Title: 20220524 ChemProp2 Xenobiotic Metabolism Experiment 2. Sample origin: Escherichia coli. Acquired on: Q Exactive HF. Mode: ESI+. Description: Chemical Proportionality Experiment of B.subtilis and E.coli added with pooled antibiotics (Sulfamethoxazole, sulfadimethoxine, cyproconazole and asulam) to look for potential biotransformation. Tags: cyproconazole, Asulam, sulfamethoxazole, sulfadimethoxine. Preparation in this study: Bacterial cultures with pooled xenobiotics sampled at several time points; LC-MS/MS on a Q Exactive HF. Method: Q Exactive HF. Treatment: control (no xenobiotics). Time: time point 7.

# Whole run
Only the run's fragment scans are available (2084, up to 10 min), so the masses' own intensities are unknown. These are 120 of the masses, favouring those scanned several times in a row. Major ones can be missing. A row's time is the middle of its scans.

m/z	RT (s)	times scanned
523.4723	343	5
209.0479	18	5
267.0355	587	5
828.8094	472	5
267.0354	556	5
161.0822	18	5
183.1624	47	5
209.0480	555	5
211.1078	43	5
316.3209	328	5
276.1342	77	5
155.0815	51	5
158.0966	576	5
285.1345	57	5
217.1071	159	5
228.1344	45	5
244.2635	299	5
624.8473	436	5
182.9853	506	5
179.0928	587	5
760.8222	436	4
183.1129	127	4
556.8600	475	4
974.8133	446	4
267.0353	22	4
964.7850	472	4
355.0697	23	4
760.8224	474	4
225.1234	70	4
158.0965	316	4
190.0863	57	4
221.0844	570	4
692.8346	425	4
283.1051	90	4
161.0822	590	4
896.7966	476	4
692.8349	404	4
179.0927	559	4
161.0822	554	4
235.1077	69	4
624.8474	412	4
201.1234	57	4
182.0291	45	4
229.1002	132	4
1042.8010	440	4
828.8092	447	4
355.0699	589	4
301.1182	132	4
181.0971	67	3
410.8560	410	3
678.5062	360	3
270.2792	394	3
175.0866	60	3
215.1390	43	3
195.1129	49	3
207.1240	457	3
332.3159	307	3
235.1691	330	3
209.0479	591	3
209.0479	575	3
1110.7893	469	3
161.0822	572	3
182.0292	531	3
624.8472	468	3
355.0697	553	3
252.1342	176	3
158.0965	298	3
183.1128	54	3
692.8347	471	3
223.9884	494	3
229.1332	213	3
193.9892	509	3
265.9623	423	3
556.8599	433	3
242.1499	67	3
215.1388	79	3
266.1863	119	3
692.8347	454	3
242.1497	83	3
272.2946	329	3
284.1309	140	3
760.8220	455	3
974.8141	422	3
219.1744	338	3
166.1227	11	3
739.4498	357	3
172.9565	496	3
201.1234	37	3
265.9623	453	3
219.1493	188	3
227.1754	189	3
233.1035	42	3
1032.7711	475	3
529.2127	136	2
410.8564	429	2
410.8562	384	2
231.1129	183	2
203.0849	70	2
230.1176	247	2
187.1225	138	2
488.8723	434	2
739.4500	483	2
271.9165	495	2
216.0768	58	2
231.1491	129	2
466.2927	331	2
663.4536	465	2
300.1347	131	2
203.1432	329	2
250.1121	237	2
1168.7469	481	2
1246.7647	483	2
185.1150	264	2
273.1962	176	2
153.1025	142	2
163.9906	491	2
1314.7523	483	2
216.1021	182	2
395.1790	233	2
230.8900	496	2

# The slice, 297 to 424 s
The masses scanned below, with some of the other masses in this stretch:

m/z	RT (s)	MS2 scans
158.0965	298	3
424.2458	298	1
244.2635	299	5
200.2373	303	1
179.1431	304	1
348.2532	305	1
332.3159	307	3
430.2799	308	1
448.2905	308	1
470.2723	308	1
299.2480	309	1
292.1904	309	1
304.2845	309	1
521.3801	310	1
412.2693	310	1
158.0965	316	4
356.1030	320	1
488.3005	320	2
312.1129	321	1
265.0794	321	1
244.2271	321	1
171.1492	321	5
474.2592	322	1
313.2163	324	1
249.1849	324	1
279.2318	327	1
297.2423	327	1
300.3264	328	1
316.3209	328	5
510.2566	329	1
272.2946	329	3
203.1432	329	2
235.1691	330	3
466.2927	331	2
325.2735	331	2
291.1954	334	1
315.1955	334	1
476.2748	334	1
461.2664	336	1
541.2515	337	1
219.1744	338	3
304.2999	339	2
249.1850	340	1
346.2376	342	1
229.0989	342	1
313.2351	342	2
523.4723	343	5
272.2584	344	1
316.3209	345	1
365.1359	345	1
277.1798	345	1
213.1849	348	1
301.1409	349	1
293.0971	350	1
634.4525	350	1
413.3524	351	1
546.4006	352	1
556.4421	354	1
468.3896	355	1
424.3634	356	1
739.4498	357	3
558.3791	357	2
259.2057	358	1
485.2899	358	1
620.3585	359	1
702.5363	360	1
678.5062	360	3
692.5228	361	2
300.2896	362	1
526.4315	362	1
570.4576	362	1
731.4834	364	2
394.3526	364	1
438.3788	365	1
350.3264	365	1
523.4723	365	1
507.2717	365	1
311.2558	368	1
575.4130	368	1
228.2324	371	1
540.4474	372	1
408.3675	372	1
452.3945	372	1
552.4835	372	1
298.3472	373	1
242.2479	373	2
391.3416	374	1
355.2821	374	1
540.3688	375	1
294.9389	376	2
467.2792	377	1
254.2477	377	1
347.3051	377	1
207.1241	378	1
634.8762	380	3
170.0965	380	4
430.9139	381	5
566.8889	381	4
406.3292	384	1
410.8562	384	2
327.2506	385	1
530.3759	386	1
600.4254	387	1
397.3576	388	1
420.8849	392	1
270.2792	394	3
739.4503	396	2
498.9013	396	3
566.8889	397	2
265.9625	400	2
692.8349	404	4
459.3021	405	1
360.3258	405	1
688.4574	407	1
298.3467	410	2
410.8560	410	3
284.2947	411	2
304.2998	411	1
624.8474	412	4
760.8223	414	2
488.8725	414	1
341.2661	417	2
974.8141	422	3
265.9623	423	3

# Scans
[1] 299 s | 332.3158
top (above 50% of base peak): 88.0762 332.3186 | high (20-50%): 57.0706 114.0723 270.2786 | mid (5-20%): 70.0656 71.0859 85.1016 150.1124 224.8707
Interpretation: By mass alone: 150.1124 C6H16NO3+, 88.0762 C4H10NO+, 85.1016 C6H13+, 71.0859 C5H11+, 70.0656 C4H8N+. Possible markers: 70.0656 (proline immonium).

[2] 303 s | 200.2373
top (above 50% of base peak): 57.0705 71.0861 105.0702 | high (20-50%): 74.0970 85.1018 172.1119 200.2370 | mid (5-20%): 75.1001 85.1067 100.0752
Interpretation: Composition C13H30N+; not identified further. Class: Organonitrogen compounds.
Peak formulas, by exact mass: m/z 57.0705 C4H9+ (C9H21N lost) | m/z 71.0861 C5H11+ (C8H19N lost) | m/z 74.0970 C4H12N+ (C9H18 lost) | m/z 85.1018 C6H13+ (C7H17N lost) | m/z 200.2370 precursor

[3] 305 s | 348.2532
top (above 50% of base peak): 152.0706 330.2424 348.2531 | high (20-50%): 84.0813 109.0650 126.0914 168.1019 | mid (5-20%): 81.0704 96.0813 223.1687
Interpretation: Composition C21H34NO3+; not identified further.
Peak formulas, by exact mass: m/z 81.0704 C6H9+ | m/z 84.0813 C5H10N+ | m/z 96.0813 C6H10N+ | m/z 109.0650 C7H9O+ | m/z 126.0914 C7H12NO+ | m/z 152.0706 C8H10NO2+ (C13H24O lost) | m/z 168.1019 C9H14NO2+ (C12H20O lost) | m/z 223.1687 C14H23O2+ (C7H11NO lost) | m/z 330.2424 C21H32NO2+ (H2O lost) | m/z 348.2531 precursor

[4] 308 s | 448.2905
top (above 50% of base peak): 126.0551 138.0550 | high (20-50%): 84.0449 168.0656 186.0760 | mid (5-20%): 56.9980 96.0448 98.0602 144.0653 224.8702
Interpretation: Ion C22H42NO8+, likely [M+H]+ of C22H41NO8; structure open.
Candidates for C22H41NO8 [M+H]+, with the chance of each: CC(=O)N(C(=O)CCCCCCCCCCCCCO)C1C(O)OC(CO)C(O)C1O (in silico): 9% | CCCCCCCCCCCC(O)CC(=O)C1(O)OC(CO)C(O)C(O)C1NC(C)=O: 5% | CCCCCCCCCCCC(O)CC(=O)OC1OC(CO)C(O)C(O)C1NC(C)=O: 5% | not listed: 81%
Peak formulas, by exact mass: m/z 56.9980 C2HO2+ | m/z 84.0449 C4H6NO+ | m/z 96.0448 C5H6NO+ | m/z 98.0602 C5H8NO+ | m/z 126.0551 C6H8NO2+ | m/z 138.0550 C7H8NO2+ | m/z 144.0653 C6H10NO3+ | m/z 168.0656 C8H10NO3+ | m/z 186.0760 C8H12NO4+

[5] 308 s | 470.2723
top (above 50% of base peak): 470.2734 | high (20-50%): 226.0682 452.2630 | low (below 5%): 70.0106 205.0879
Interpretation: Elutes with scan 4, and the two masses fit one molecule, C22H41NO8, as [M+H]+ there and [M+Na]+ here. That would make the ion C22H41NNaO8+.
Peak formulas, by exact mass: m/z 205.0879 C15H11N+• | m/z 226.0682 C8H13NNaO5+ | m/z 452.2630 C22H39NNaO7+ (H2O lost) | m/z 470.2734 precursor

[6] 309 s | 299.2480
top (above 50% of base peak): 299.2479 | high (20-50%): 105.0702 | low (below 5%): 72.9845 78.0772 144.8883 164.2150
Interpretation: Tentative composition C20H31N2+.
Peak formulas, by exact mass: m/z 105.0702 C8H9+ (C12H22N2 lost) | m/z 299.2479 precursor

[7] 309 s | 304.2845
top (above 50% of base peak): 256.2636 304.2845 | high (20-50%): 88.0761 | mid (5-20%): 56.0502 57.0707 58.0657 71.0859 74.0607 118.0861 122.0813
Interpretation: Composition C17H38NO3+; not identified further.
Peak formulas, by exact mass: m/z 56.0502 C3H6N+ | m/z 57.0707 C4H9+ | m/z 58.0657 C3H8N+ | m/z 71.0859 C5H11+ | m/z 74.0607 C3H8NO+ | m/z 88.0761 C4H10NO+ | m/z 118.0861 C5H12NO2+ (C12H26O lost) | m/z 122.0813 C4H12NO3+ (C13H26 lost) | m/z 256.2636 C16H34NO+ (CH4O2 lost) | m/z 304.2845 precursor

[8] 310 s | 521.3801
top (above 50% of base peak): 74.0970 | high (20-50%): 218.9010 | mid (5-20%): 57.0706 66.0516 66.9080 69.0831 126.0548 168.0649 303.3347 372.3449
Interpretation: By mass alone: 126.0548 C6H8NO2+, 74.0970 C4H12N+.

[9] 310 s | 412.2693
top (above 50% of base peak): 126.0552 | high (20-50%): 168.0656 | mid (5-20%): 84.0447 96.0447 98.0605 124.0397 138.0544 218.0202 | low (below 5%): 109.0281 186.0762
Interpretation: Elutes with scan 4, and together they fit one molecule, C22H41NO8, as [M+H]+ there and [M+H-2H2O]+ here. The ion is then C22H38NO6+.
Peak formulas, by exact mass: m/z 84.0447 C4H6NO+ | m/z 96.0447 C5H6NO+ | m/z 98.0605 C5H8NO+ | m/z 109.0281 C6H5O2+ | m/z 124.0397 C6H6NO2+ | m/z 126.0552 C6H8NO2+ | m/z 138.0544 C7H8NO2+ | m/z 168.0656 C8H10NO3+ | m/z 186.0762 C8H12NO4+

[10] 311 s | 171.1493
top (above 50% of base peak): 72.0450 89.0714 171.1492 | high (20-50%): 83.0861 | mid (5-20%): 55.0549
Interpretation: Ion C9H19N2O+, likely [M+H]+ of C9H18N2O; structure open.
Candidates for C9H18N2O [M+H]+, with the chance of each: 3-Cyclohexyl-1,1-dimethylurea, CN(C)C(=O)NC1CCCCC1: 28% | not listed: 72%
Peak formulas, by exact mass: m/z 55.0549 C4H7+ (C5H12N2O lost) | m/z 72.0450 C3H6NO+ (C6H13N lost) | m/z 83.0861 C6H11+ (C3H8N2O lost) | m/z 89.0714 C3H9N2O+ (C6H10 lost) | m/z 171.1492 precursor

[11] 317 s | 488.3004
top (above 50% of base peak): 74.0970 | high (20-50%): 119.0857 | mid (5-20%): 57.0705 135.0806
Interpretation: Tentative composition C28H42NO6+. A better scan would help confirm this.
Peak formulas, by exact mass: m/z 57.0705 C4H9+ | m/z 74.0970 C4H12N+ | m/z 119.0857 C9H11+ | m/z 135.0806 C9H11O+

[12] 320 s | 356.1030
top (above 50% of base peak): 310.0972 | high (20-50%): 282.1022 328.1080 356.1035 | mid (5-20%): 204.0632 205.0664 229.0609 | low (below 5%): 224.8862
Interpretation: Likely Pityriacitrin B, O=C(O)c1cc2c([nH]c3ccccc32)c(C(=O)c2c[nH]c3ccccc23)n1 (C21H13N3O3, [M+H]+). Class: Harmala alkaloids.
Candidates for C21H13N3O3 [M+H]+, with the chance of each: Pityriacitrin B, O=C(O)c1cc2c([nH]c3ccccc32)c(C(=O)c2c[nH]c3ccccc23)n1: 73% | not listed: 27%
Peak formulas, by exact mass: m/z 229.0609 C12H9N2O3+ (C9H5N lost) | m/z 282.1022 C19H12N3+ (C2H2O3 lost) | m/z 310.0972 C20H12N3O+ (CH2O2 lost) | m/z 328.1080 C20H14N3O2+ (CO lost) | m/z 356.1035 precursor

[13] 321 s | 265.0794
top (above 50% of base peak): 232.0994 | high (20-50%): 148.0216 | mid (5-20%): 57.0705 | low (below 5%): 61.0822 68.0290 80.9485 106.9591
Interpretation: Ion C16H13N2S+, likely [M+H]+ of C16H12N2S; structure open.
Candidates for C16H12N2S [M+H]+, with the chance of each: 2-(1H-indol-2-ylsulfanyl)-1H-indole, c1ccc2[nH]c(Sc3cc4ccccc4[nH]3)cc2c1: 18% | 3-(1H-indol-3-ylsulfanyl)-1H-indole, c1ccc2c(Sc3c[nH]c4ccccc34)c[nH]c2c1: 7% | 5-(1H-indol-5-ylsulfanyl)-1H-indole, c1cc2cc(Sc3ccc4[nH]ccc4c3)ccc2[nH]1: 4% | c1ccc2c(c1)NC1c3[nH]c4ccccc4c3SC21: 4% | 4-(1H-indol-4-ylsulfanyl)-1H-indole, c1cc(Sc2cccc3[nH]ccc23)c2cc[nH]c2c1: 3% | not listed: 64%
Peak formulas, by exact mass: m/z 148.0216 C8H6NS+ (C8H7N lost) | m/z 232.0994 C16H12N2+•

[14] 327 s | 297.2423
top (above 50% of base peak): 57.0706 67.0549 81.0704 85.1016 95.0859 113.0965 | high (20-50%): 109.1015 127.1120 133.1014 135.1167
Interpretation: Composition C18H33O3+; not identified further.
Peak formulas, by exact mass: m/z 57.0706 C4H9+ | m/z 67.0549 C5H7+ | m/z 81.0704 C6H9+ | m/z 85.1016 C6H13+ | m/z 95.0859 C7H11+ | m/z 109.1015 C8H13+ (C10H20O3 lost) | m/z 113.0965 C7H13O+ (C11H20O2 lost) | m/z 127.1120 C8H15O+ (C10H18O2 lost) | m/z 133.1014 C10H13+ | m/z 135.1167 C10H15+ (C8H18O3 lost)

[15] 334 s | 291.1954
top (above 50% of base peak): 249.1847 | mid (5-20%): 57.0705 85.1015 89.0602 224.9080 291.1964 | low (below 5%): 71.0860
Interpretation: Composition C18H27O3+; not identified further.
Peak formulas, by exact mass: m/z 57.0705 C4H9+ | m/z 71.0860 C5H11+ | m/z 85.1015 C6H13+ | m/z 249.1847 C16H25O2+ (C2H2O lost) | m/z 291.1964 precursor

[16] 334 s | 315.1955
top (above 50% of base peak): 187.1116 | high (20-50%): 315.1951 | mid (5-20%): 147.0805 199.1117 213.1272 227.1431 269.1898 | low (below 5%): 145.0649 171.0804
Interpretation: C20H26O3, seen as [M+H]+. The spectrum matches 1,4a-dimethyl-9-oxo-7-propan-2-yl-3,4,10,10a-tetrahydro-2H-phenanthrene-1-carboxylic acid, CC(C)c1ccc2c(c1)C(=O)CC1C(C)(C(=O)O)CCCC21C (MSI level 2). Belongs to Lipids and lipid-like molecules > Prenol lipids.
Peak formulas, by exact mass: m/z 145.0649 C10H9O+ (C10H18O2 lost) | m/z 147.0805 C10H11O+ (C10H16O2 lost) | m/z 171.0804 C12H11O+ (C8H16O2 lost) | m/z 187.1116 C13H15O+ (C7H12O2 lost) | m/z 199.1117 C14H15O+ (C6H12O2 lost) | m/z 213.1272 C15H17O+ (C5H10O2 lost) | m/z 227.1431 C16H19O+ (C4H8O2 lost) | m/z 269.1898 C19H25O+ (CH2O2 lost) | m/z 315.1951 precursor

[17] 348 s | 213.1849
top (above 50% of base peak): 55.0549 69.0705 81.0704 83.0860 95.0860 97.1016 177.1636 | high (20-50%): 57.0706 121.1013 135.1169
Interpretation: Composition C13H25O2+; not identified further.
Candidates, with the chance of each: 13-Hydroxytridecanoic acid, O=C(O)CCCCCCCCCCCCO as [M+H-H2O]+: 4% | delta-Tridecalactone, CCCCCCCCC1CCCC(=O)O1 as [M+H]+: 4% | 8-hydroxytridecanoic acid, CCCCCC(O)CCCCCCC(=O)O as [M+H-H2O]+: 3% | not listed: 89%
Peak formulas, by exact mass: m/z 55.0549 C4H7+ (C9H18O2 lost) | m/z 57.0706 C4H9+ (C9H16O2 lost) | m/z 69.0705 C5H9+ (C8H16O2 lost) | m/z 81.0704 C6H9+ (C7H16O2 lost) | m/z 83.0860 C6H11+ (C7H14O2 lost) | m/z 95.0860 C7H11+ (C6H14O2 lost) | m/z 97.1016 C7H13+ (C6H12O2 lost) | m/z 135.1169 C10H15+ | m/z 177.1636 C13H21+ (2 H2O lost)

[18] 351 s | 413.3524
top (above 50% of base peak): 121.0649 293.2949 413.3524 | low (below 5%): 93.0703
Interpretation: Ion C27H45N2O+, likely [M+H]+ of C27H44N2O; structure open. Class: Phenols.
Peak formulas, by exact mass: m/z 93.0703 C7H9+ | m/z 121.0649 C8H9O+ | m/z 293.2949 C19H37N2+ (C8H8O lost) | m/z 413.3524 precursor

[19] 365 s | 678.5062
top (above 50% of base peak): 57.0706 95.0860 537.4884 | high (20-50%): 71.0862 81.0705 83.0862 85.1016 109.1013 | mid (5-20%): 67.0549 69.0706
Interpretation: Lipid: PE 31:0 (C36H72NO8P, [M+H]+).
Peak formulas, by exact mass: m/z 57.0706 C4H9+ | m/z 67.0549 C5H7+ | m/z 69.0706 C5H9+ | m/z 71.0862 C5H11+ | m/z 81.0705 C6H9+ | m/z 83.0862 C6H11+ | m/z 85.1016 C6H13+ | m/z 95.0860 C7H11+ | m/z 109.1013 C8H13+ | m/z 537.4884 C34H65O4+ (C2H8NO4P lost)

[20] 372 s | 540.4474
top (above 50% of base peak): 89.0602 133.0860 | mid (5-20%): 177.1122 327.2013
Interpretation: [M+NH4]+ of C28H58O8; a weak lead is CCCCCCCCCCCCCCOCCOCCOCCOCCOCCOCCOCCO or something close to it.
Peak formulas, by exact mass: m/z 327.2013 C14H31O8+

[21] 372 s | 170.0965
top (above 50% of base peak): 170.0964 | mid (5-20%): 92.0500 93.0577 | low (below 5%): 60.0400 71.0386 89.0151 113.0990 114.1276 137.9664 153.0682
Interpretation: Composition C12H12N+; not identified further. A better scan would help confirm this.
Peak formulas, by exact mass: m/z 92.0500 C6H6N+ (C6H6 lost) | m/z 93.0577 C6H7N+• | m/z 170.0964 precursor

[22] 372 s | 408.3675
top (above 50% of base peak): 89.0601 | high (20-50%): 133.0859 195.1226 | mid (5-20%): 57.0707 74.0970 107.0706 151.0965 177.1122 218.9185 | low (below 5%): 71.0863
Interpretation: [M+NH4]+ of C22H46O5; a weak lead is 2-[2-[2-(2-tetradecoxyethoxy)ethoxy]ethoxy]ethanol, CCCCCCCCCCCCCCOCCOCCOCCOCCO or something close to it. Class: Organooxygen compounds.
Peak formulas, by exact mass: m/z 57.0707 C4H9+ | m/z 71.0863 C5H11+ | m/z 107.0706 C4H11O3+ | m/z 151.0965 C6H15O4+ | m/z 195.1226 C8H19O5+

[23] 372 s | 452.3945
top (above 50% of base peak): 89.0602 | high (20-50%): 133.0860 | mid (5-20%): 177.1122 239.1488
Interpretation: Likely CCCCCCCCCCCCCCOCCOCCOCCOCCOCCO or a close isomer (C24H50O6, [M+NH4]+).
Peak formulas, by exact mass: m/z 239.1488 C10H23O6+

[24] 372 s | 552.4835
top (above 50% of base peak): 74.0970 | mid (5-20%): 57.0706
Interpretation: Tentative composition C30H66NO7+. This spectrum alone may not be enough to confirm it.
Peak formulas, by exact mass: m/z 57.0706 C4H9+

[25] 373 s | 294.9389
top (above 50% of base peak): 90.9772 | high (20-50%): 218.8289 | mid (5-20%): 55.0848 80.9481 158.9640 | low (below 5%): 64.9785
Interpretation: Reads as salt cluster ion.

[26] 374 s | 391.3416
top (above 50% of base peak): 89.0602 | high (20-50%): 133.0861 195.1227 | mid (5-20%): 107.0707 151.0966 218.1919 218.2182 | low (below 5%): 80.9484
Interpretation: Elutes with scan 22, and together they fit one molecule, C22H46O5, as [M+NH4]+ there and [M+H]+ here. Likely 2-[2-[2-(2-tetradecoxyethoxy)ethoxy]ethoxy]ethanol, CCCCCCCCCCCCCCOCCOCCOCCOCCO or a close isomer (C22H46O5, [M+H]+). Class: Organooxygen compounds.
Peak formulas, by exact mass: m/z 107.0707 C4H11O3+ | m/z 151.0966 C6H15O4+ | m/z 195.1227 C8H19O5+ (C14H28 lost)

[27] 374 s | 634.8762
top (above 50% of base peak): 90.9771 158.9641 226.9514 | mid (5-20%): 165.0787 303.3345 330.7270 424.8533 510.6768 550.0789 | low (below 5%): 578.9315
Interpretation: Reads as salt cluster ion.

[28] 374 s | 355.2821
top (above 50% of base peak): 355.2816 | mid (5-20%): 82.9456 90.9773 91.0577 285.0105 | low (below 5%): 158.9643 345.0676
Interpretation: Composition C19H40NaO4+; not identified further. Another ion of the same compound would help confirm this.

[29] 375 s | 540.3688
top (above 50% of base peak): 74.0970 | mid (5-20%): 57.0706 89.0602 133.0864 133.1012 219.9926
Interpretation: Tentative composition C33H50NO5+. This spectrum alone may not be enough to confirm it.
Candidates for C33H49NO5 [M+H]+, with the chance of each: Phe-DCA, CC(CCC(=O)NC(Cc1ccccc1)C(=O)O)C1CCC2C3CCC4CC(O)CCC4(C)C3CC(O)C12C: 14% | not listed: 86%
Peak formulas, by exact mass: m/z 57.0706 C4H9+ | m/z 74.0970 C4H12N+ | m/z 133.1012 C10H13+

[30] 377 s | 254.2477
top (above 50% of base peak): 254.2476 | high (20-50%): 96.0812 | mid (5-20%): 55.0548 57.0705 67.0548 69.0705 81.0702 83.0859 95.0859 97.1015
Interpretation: Ion C16H32NO+, likely [M+H]+ of C16H31NO; structure open.
Peak formulas, by exact mass: m/z 55.0548 C4H7+ (C12H25NO lost) | m/z 57.0705 C4H9+ (C12H23NO lost) | m/z 67.0548 C5H7+ (C11H25NO lost) | m/z 69.0705 C5H9+ (C11H23NO lost) | m/z 81.0702 C6H9+ (C10H23NO lost) | m/z 83.0859 C6H11+ (C10H21NO lost) | m/z 95.0859 C7H11+ (C9H21NO lost) | m/z 96.0812 C6H10N+ (C10H22O lost) | m/z 97.1015 C7H13+ (C9H19NO lost) | m/z 254.2476 precursor

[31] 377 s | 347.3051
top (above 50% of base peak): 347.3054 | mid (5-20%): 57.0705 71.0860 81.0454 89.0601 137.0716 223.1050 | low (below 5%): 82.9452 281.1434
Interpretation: Tentative composition C22H39N2O+. A better scan would help confirm this.
Peak formulas, by exact mass: m/z 57.0705 C4H9+ | m/z 71.0860 C5H11+ | m/z 81.0454 C4H5N2+ | m/z 137.0716 C7H9N2O+ | m/z 347.3054 precursor

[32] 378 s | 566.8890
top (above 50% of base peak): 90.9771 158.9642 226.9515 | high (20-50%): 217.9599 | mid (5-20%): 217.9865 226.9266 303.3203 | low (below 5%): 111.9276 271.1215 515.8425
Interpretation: Reads as salt cluster ion.

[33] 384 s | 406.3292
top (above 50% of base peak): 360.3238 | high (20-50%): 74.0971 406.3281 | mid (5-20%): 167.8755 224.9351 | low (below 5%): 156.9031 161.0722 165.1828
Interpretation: Ion C23H45NNaO3+, likely [M+Na]+ of C23H45NO3; structure open.
Peak formulas, by exact mass: m/z 74.0971 C4H12N+ | m/z 360.3238 C22H43NNaO+ (CH2O2 lost) | m/z 406.3281 precursor

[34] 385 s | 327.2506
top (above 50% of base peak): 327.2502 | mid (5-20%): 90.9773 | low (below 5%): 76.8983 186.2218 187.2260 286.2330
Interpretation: Composition C17H36NaO4+; not identified further. Another ion of the same compound would help confirm this.

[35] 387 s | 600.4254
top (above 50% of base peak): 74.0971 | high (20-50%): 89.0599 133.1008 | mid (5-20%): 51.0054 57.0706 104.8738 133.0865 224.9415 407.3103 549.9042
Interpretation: By mass alone: 133.1008 C10H13+, 133.0865 C6H13O3+, 89.0599 C4H9O2+. Possible markers: 89.0599 (polyethylene glycol unit).

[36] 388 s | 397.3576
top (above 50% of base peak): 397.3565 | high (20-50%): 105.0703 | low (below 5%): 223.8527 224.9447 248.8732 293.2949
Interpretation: Composition C27H45N2+; not identified further.
Peak formulas, by exact mass: m/z 105.0703 C8H9+ | m/z 293.2949 C19H37N2+ (C8H8 lost) | m/z 397.3565 precursor

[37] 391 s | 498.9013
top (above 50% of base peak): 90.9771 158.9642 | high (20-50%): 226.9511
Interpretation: Reads as salt cluster ion.

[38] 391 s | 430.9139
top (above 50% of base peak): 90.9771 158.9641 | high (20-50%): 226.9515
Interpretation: Reads as salt cluster ion.

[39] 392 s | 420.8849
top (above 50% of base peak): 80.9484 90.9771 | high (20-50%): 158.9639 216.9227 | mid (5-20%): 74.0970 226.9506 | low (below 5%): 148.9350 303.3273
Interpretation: Reads as inorganic or metal-containing ion.

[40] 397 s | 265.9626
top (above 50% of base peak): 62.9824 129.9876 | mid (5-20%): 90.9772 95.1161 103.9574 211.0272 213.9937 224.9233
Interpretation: Reads as inorganic or metal-containing ion.

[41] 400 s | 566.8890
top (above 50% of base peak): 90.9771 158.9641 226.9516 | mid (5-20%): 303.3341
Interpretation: Reads as salt cluster ion.

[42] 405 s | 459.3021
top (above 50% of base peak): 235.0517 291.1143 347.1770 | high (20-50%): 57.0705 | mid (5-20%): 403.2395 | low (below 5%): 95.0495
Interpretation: Ion C28H44O3P+, likely [M+H]+ of C28H43O3P; structure open. Class: Benzene and substituted derivatives.
Candidates for C28H43O3P [M+H]+, with the chance of each: bis(2,4-ditert-butylphenyl) hydrogen phosphite, CC(C)(C)c1ccc(OP(O)Oc2ccc(C(C)(C)C)cc2C(C)(C)C)c(C(C)(C)C)c1: 49% | bis(3,5-ditert-butylphenyl) hydrogen phosphite, CC(C)(C)c1cc(OP(O)Oc2cc(C(C)(C)C)cc(C(C)(C)C)c2)cc(C(C)(C)C)c1: 3% | bis(3,4-ditert-butylphenyl) hydrogen phosphite, CC(C)(C)c1ccc(OP(O)Oc2ccc(C(C)(C)C)c(C(C)(C)C)c2)cc1C(C)(C)C: 3% | not listed: 45%
Peak formulas, by exact mass: m/z 57.0705 C4H9+ | m/z 235.0517 C12H12O3P+ | m/z 291.1143 C16H20O3P+ (C12H24 lost) | m/z 347.1770 C20H28O3P+ (C8H16 lost) | m/z 403.2395 C24H36O3P+ (C4H8 lost)

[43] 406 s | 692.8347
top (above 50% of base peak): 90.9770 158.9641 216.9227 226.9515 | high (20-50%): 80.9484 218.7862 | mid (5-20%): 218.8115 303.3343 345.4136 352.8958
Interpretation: Reads as inorganic or metal-containing ion.

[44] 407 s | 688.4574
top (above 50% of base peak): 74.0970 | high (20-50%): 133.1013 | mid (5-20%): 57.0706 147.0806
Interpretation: Formula candidates: C43H62NO6+, score 0.58. Assuming C43H62NO6+: assigned product ions: 147.0806 C10H11O+, 133.1013 C10H13+, 74.0970 C4H12N+, 57.0706 C4H9+.

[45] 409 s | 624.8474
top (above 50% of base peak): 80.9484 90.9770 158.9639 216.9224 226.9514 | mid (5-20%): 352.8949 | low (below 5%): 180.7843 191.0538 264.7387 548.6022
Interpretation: Reads as inorganic or metal-containing ion.

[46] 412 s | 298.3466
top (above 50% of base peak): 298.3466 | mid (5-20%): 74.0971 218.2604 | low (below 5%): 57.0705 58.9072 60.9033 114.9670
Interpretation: Composition C20H44N+; not identified further.

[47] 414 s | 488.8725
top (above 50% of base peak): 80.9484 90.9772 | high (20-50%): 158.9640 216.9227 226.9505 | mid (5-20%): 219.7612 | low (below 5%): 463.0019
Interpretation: Reads as inorganic or metal-containing ion.

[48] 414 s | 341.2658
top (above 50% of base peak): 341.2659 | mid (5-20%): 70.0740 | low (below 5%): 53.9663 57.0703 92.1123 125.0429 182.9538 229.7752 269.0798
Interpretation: Composition C18H38NaO4+; not identified further. Another ion of the same compound would help confirm this.

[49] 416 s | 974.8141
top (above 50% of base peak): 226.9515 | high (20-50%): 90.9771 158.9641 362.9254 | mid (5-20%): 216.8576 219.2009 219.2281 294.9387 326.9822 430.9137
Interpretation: Reads as salt cluster ion.

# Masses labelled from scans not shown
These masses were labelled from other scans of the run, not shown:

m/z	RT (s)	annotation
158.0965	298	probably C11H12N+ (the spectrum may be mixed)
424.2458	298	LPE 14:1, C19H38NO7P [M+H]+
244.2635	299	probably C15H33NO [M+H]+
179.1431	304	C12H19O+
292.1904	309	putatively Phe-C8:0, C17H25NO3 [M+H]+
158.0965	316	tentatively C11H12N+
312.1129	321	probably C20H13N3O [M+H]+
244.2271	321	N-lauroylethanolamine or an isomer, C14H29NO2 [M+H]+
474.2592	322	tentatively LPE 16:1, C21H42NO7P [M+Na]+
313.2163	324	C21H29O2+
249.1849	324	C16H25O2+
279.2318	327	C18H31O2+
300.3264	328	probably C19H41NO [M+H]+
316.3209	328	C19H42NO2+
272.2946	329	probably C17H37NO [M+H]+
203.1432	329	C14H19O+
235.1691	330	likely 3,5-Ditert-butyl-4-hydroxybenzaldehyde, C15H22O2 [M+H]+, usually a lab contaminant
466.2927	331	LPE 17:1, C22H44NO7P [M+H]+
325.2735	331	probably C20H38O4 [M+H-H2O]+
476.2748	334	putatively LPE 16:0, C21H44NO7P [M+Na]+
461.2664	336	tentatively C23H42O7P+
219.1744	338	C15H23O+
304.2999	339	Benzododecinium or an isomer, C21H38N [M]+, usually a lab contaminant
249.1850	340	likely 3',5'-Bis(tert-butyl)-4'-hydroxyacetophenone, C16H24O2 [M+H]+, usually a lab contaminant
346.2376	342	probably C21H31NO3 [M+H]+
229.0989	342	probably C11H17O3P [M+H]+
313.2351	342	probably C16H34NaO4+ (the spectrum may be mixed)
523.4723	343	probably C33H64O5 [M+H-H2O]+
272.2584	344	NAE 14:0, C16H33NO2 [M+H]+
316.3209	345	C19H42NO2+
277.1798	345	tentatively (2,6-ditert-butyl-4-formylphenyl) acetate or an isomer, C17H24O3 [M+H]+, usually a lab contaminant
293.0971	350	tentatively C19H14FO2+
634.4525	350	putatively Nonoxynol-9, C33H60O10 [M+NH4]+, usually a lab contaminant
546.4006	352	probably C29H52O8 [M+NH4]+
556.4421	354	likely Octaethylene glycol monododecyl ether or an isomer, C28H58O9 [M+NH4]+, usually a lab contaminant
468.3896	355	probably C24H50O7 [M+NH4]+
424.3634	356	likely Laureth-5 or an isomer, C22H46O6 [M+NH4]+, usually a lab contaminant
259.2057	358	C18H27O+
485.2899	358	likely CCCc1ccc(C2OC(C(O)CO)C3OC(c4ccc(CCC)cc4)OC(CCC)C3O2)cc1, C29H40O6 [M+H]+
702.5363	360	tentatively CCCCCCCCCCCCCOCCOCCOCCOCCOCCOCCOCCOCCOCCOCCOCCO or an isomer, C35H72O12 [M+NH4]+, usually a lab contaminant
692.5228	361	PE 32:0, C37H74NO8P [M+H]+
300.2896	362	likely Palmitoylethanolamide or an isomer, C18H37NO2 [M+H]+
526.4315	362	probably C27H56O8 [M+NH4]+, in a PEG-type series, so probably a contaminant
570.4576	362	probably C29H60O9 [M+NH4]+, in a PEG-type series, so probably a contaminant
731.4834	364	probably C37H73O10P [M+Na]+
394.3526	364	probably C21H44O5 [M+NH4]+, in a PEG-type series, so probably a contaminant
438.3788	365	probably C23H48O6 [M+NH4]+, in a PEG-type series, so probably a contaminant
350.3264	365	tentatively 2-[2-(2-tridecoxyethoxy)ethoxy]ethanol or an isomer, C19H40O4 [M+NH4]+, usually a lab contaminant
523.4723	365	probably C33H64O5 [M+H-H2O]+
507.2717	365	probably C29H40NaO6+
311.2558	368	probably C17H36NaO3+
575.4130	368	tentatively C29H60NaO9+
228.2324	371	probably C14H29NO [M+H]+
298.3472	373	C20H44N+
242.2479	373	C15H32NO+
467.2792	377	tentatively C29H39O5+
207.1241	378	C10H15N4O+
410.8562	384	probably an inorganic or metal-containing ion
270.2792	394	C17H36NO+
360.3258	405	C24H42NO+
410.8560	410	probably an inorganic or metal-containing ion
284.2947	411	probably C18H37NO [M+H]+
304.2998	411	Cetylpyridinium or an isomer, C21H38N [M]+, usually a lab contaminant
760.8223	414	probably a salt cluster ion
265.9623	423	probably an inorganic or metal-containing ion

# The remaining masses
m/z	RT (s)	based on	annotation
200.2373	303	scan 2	C13H30N+
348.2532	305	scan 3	C21H34NO3+
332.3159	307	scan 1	unknown
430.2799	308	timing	probably [M+H-H2O]+ of the molecule that gives 448.2905 (C22H41NO8)
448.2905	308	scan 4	probably C22H41NO8 [M+H]+
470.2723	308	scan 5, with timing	probably [M+Na]+ of the molecule that gives 448.2905 (C22H41NO8)
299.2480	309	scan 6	tentatively C20H31N2+
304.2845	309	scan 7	C17H38NO3+
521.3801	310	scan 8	unknown
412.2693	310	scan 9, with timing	probably [M+H-2H2O]+ of the molecule that gives 448.2905 (C22H41NO8)
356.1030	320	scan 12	likely Pityriacitrin B, C21H13N3O3 [M+H]+
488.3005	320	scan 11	tentatively C28H42NO6+
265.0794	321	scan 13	probably C16H12N2S [M+H]+
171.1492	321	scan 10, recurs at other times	probably C9H18N2O [M+H]+ (perhaps background, or a peak's tail)
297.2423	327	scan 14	C18H33O3+
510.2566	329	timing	probably [M+2Na-H]+ of the molecule that gives 466.2927 (LPE 17:1)
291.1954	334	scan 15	C18H27O3+
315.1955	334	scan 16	putatively 1,4a-dimethyl-9-oxo-7-propan-2-yl-3,4,10,10a-tetrahydro-2H-phenanthrene-1-carboxylic acid, C20H26O3 [M+H]+
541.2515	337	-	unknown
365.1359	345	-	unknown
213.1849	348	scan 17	C13H25O2+
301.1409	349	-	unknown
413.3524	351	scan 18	probably C27H44N2O [M+H]+
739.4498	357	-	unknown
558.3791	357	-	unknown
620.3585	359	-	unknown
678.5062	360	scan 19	PE 31:0, C36H72NO8P [M+H]+
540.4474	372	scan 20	tentatively CCCCCCCCCCCCCCOCCOCCOCCOCCOCCOCCOCCO or an isomer, C28H58O8 [M+NH4]+, usually a lab contaminant
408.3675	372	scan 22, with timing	probably [M+NH4]+ of the molecule that gives 391.3416 (C22H46O5), usually a lab contaminant
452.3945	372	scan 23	likely CCCCCCCCCCCCCCOCCOCCOCCOCCOCCO or an isomer, C24H50O6 [M+NH4]+, usually a lab contaminant
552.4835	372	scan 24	tentatively C30H66NO7+
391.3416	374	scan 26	likely 2-[2-[2-(2-tetradecoxyethoxy)ethoxy]ethoxy]ethanol or an isomer, C22H46O5 [M+H]+, usually a lab contaminant
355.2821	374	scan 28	probably C19H40NaO4+
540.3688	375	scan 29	tentatively C33H50NO5+
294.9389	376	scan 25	probably a salt cluster ion
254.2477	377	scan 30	probably C16H31NO [M+H]+
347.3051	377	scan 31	tentatively C22H39N2O+
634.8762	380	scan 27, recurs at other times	probably a salt cluster ion (perhaps background, or a peak's tail)
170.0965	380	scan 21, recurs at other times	probably C12H12N+ (perhaps background, or a peak's tail)
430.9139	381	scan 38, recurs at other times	probably a salt cluster ion (perhaps background, or a peak's tail)
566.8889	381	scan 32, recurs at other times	probably a salt cluster ion (perhaps background, or a peak's tail)
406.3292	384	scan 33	probably C23H45NO3 [M+Na]+
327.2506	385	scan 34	probably C17H36NaO4+
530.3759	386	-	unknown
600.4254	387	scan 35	unknown
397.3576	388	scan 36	C27H45N2+
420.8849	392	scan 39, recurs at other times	probably an inorganic or metal-containing ion (perhaps background, or a peak's tail)
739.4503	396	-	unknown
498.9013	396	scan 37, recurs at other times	probably a salt cluster ion (perhaps background, or a peak's tail)
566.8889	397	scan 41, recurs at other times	probably a salt cluster ion (perhaps background, or a peak's tail)
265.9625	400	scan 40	probably an inorganic or metal-containing ion
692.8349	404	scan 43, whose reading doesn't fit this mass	unknown
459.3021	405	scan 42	probably C28H43O3P [M+H]+
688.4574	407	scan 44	unknown
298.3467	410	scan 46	probably C20H44N+
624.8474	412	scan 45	probably an inorganic or metal-containing ion
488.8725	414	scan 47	probably an inorganic or metal-containing ion
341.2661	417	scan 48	probably C18H38NaO4+
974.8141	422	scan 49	probably a salt cluster ion

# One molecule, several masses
- At 308 s, 4 masses probably come from one molecule, C22H41NO8: 448.2905 [M+H]+, 470.2723 [M+Na]+, 430.2799 [M+H-H2O]+ and 412.2693 [M+H-2H2O]+.
- At 331 s, 2 masses probably come from one molecule, LPE 17:1 (C22H44NO7P): 466.2927 [M+H]+ and 510.2566 [M+2Na-H]+.
- At 374 s, 2 masses probably come from one molecule, likely 2-[2-[2-(2-tetradecoxyethoxy)ethoxy]ethoxy]ethanol or an isomer (C22H46O5), usually a lab contaminant: 391.3416 [M+H]+ and 408.3675 [M+NH4]+.